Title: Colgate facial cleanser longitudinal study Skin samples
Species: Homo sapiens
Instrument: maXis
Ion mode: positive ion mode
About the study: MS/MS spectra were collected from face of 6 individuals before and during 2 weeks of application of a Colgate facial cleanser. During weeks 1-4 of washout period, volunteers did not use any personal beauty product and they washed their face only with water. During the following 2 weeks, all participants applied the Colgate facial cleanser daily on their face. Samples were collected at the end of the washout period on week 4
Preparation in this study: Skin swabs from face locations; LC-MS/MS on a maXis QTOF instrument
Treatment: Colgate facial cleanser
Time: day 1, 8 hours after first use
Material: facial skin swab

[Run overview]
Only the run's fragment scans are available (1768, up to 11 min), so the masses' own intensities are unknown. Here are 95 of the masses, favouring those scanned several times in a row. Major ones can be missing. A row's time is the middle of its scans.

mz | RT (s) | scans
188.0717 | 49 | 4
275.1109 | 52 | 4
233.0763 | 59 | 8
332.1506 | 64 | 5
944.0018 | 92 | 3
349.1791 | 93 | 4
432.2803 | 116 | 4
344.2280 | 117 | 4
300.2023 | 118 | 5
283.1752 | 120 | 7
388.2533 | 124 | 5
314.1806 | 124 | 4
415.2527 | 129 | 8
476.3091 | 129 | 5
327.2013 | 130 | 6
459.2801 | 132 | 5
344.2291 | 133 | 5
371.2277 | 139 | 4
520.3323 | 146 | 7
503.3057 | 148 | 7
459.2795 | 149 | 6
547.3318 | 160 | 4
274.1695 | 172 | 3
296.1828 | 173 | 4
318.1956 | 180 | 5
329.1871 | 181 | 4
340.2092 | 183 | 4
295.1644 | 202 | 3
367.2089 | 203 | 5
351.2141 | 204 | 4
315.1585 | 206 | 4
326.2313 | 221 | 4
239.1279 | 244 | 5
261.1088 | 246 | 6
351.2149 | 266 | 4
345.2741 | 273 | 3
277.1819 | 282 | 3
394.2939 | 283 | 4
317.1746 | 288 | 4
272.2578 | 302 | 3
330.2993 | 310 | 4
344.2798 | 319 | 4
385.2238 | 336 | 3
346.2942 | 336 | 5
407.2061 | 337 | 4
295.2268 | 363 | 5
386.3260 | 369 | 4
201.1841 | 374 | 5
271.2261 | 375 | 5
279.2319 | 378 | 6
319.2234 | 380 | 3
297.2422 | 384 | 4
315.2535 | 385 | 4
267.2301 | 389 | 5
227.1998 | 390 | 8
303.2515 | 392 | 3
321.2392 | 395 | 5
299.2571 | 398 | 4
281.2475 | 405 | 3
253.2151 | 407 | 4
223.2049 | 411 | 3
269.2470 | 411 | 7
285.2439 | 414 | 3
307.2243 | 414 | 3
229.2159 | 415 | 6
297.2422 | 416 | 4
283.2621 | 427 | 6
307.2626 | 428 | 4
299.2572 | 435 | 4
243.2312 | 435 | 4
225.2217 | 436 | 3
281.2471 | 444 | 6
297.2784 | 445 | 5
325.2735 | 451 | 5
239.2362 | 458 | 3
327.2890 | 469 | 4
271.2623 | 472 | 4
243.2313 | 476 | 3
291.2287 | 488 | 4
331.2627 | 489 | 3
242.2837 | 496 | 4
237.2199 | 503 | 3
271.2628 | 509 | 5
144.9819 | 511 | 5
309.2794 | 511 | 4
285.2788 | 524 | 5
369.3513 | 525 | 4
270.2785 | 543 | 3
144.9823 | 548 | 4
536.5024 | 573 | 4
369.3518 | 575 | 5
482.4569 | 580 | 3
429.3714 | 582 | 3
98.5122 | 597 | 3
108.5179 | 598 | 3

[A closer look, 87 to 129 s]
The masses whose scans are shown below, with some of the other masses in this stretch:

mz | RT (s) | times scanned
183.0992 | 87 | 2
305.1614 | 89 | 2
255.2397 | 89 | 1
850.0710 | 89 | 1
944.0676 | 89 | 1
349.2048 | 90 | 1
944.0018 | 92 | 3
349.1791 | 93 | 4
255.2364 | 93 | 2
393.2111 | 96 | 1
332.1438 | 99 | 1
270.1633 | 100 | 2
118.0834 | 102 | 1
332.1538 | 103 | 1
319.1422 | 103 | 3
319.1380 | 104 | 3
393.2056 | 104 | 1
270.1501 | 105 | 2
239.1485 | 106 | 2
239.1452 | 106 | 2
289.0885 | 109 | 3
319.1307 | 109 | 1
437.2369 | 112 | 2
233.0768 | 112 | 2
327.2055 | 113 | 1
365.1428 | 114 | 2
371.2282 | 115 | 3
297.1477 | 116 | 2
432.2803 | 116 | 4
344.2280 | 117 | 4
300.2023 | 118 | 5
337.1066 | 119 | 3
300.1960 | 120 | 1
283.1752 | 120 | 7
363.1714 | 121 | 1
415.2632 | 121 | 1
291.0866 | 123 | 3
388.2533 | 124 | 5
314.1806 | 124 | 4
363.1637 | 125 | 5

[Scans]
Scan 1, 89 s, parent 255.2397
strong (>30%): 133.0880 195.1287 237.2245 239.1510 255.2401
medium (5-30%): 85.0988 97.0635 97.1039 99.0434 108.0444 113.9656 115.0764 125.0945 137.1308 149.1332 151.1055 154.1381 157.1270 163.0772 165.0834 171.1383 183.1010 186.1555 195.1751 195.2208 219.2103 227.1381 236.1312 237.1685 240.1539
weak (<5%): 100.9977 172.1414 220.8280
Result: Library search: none. Formula: undetermined.

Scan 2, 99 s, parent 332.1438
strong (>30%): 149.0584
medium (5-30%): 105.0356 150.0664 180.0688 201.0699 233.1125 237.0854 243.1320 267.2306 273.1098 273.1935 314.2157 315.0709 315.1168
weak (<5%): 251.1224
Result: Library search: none. Candidate ion formulas, none certain: C13H22N3O7+ 0.54. Assuming C13H22N3O7+: assigned ions: 315.1168 C13H19N2O7+, 273.1098 C11H17N2O6+, 251.1224 C9H19N2O6+, 243.1320 C11H19N2O4+, 237.0854 C11H13N2O4+, 233.1125 C9H17N2O5+, 201.0699 C4H13N2O7+, 150.0664 C7H8N3O+. Neutral losses: NH3 to 315.1168.

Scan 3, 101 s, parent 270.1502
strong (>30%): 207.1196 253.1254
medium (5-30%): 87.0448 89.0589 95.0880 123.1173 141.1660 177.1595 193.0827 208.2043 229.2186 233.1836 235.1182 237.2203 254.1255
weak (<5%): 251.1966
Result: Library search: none. Candidate ion formulas, none certain: C14H24NO2S+ 0.51. Top candidate: [M+H]+ of C14H23NO2S. Assuming C14H24NO2S+: fragments: 253.1254 C14H21O2S+, 207.1196 C13H19S+, 123.1173 C9H15+, 87.0448 C4H7O2+.

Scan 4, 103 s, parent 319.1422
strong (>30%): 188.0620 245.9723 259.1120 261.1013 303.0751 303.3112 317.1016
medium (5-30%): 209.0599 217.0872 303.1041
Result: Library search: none. Candidate ion formulas, none certain: C20H19N2O2+ 0.11.

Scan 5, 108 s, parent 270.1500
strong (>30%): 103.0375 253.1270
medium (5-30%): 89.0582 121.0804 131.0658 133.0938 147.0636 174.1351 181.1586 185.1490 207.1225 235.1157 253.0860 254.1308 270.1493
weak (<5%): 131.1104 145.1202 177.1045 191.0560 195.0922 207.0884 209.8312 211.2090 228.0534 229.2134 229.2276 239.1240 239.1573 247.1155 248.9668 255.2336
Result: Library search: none. Formula: undetermined. Low-mass fragments fit 89.0582 C4H9O2+.

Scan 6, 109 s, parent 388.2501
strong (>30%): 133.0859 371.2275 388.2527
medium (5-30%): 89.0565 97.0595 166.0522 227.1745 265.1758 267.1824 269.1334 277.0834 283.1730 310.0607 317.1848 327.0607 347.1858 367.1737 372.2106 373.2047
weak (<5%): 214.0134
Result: Tentative composition C16H38NO9+. A better scan would help confirm this.

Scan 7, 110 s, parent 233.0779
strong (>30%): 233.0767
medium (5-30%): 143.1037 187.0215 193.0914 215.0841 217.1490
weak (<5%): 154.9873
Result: Tentative composition C11H14NaO4+. A better scan would help confirm this.

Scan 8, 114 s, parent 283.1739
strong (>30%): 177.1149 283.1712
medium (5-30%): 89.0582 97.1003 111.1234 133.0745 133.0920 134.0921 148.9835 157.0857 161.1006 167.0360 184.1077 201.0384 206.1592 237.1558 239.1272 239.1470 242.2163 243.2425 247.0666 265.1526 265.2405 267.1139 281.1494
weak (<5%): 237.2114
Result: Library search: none. Formula: undetermined. Low-mass fragments fit 97.1003 C7H13+, 89.0582 C4H9O2+. Often a marker: 89.0582 (polyethylene glycol unit); isomers are possible.

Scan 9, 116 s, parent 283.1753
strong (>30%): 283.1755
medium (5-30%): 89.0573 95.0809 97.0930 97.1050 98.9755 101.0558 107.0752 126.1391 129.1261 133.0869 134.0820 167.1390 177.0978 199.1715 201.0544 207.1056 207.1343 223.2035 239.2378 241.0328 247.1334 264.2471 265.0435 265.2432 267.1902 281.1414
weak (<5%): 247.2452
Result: Composition C12H27O7+; not identified further. A better scan would help confirm this.

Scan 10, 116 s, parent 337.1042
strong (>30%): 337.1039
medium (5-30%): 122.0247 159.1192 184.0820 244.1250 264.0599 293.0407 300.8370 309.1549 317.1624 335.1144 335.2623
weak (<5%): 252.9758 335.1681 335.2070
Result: Composition C18H18NaO5+; not identified further. This ion alone may not settle the call.

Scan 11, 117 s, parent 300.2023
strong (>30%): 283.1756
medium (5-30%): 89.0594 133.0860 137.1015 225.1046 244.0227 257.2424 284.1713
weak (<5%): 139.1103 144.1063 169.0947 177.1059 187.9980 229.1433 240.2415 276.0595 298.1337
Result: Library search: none. Formula: undetermined. Neutral losses: NH3 to 283.1756. Low-mass fragments fit 89.0594 C4H9O2+.

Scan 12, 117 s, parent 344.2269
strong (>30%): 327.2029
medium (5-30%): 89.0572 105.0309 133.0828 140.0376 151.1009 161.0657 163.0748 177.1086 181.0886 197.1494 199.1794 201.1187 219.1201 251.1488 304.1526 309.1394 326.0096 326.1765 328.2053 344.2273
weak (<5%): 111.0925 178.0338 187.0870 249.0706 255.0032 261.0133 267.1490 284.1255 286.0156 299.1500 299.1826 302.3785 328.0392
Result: [M+NH4]+ of C14H30O8, probably heptaethylene glycol, OCCOCCOCCOCCOCCOCCOCCO. A better scan would help confirm this. (p = 0.90).
Fragment ions: 344.2273 precursor; 327.2029 C14H31O8+ (NH3 lost); 251.1488 C11H23O6+; 163.0748 C10H11O2+
Chance of each structure for C14H30O8 [M+NH4]+: 90% heptaethylene glycol, OCCOCCOCCOCCOCCOCCOCCO; 10% not listed

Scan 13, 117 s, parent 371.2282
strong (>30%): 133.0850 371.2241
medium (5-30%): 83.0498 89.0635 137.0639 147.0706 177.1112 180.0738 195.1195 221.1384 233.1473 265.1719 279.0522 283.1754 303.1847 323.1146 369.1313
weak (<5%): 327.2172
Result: Tentative composition C16H35O9+.

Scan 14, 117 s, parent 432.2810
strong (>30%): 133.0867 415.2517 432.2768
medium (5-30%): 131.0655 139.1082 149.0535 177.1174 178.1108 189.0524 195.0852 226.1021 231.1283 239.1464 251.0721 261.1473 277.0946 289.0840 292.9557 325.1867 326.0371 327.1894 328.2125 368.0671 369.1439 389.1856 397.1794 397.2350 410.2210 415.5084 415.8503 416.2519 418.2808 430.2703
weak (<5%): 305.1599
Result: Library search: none. Formula: undetermined.

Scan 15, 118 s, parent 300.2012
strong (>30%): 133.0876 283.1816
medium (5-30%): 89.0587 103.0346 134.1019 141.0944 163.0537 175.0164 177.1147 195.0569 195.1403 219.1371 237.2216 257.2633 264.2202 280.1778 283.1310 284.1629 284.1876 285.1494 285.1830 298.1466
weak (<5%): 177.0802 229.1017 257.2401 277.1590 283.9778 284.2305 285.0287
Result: Composition C12H30NO7+; not identified further. A better scan would help confirm this. Some main peaks are unassigned, so the spectrum may be mixed.

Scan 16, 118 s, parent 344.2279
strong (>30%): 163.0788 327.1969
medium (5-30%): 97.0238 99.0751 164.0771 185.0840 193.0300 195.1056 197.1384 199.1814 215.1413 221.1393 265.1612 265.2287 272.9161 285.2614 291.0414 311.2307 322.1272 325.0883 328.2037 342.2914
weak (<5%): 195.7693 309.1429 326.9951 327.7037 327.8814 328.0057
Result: Composition C14H34NO8+; not identified further. A better scan would help confirm this.

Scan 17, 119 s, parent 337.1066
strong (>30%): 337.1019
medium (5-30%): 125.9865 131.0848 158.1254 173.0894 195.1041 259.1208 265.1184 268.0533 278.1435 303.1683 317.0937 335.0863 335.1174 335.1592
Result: Tentative composition C18H18NaO5+. This ion alone may not settle the call.

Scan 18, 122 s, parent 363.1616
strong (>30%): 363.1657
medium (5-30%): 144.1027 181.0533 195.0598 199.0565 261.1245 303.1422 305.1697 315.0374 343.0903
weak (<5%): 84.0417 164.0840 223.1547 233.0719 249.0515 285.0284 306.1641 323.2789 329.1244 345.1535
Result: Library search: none. Formula: undetermined. Neutral losses: C2H4O2 to 303.1422. Low-mass fragments fit 144.1027 C7H14NO2+.

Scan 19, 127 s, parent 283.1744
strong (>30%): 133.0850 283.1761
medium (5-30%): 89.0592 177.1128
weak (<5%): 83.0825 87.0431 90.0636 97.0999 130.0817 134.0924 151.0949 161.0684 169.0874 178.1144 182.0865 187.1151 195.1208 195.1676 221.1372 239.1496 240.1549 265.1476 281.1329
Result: Tentative: Hexaethylene glycol (C12H26O7, [M+H]+), OCCOCCOCCOCCOCCOCCO, or a close isomer.
Fragment ions: 283.1761 precursor; 239.1496 C10H23O6+ (C2H4O lost); 195.1208 C8H19O5+ (C4H8O2 lost); 177.1128 C8H17O4+; 133.0850 C6H13O3+; 89.0592 C4H9O2+; 87.0431 C4H7O2+

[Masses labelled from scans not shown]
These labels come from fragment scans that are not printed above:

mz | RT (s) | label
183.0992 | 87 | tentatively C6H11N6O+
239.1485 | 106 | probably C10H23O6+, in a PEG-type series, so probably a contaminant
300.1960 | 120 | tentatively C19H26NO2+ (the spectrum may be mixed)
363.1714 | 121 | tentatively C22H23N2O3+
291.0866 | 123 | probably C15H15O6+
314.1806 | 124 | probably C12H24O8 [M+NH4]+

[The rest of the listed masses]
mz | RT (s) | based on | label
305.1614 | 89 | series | likely a PEG-type polymer or detergent, one of a series with steps of C2H4O
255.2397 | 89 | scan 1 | unknown
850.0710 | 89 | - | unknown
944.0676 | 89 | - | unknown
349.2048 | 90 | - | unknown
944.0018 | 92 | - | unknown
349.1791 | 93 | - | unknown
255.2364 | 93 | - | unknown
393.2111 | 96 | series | likely a PEG-type polymer or detergent, one of a series with steps of C2H4O
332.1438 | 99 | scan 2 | unknown
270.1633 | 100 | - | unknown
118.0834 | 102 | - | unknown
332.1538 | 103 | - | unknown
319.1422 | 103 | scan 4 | unknown
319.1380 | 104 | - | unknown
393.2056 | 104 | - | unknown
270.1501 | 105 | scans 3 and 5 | unknown
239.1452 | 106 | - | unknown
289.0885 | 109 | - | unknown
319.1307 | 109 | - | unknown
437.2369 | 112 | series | likely a PEG-type polymer or detergent, one of a series with steps of C2H4O
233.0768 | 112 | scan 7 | tentatively C11H14NaO4+
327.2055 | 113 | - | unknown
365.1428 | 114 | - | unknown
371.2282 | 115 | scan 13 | tentatively C16H35O9+, in a PEG-type series, so probably a contaminant
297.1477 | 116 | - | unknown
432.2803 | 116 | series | likely a PEG-type polymer or detergent, one of a series with steps of C2H4O
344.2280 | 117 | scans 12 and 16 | likely heptaethylene glycol, C14H30O8 [M+NH4]+, usually a lab contaminant
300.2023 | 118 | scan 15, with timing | probably [M+NH4]+ of the molecule that gives 283.1752 (tentatively Hexaethylene glycol or an isomer), usually a lab contaminant
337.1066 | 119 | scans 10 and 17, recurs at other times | probably C18H18NaO5+ (perhaps background, or a peak's tail)
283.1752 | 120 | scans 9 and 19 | tentatively Hexaethylene glycol or an isomer, C12H26O7 [M+H]+, usually a lab contaminant
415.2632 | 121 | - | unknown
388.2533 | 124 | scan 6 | tentatively C16H38NO9+, in a PEG-type series, so probably a contaminant
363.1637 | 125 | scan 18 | unknown

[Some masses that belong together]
- At 120 s, 2 masses probably come from one molecule, tentatively Hexaethylene glycol or an isomer (C12H26O7), usually a lab contaminant: 283.1752 [M+H]+ and 300.2023 [M+NH4]+.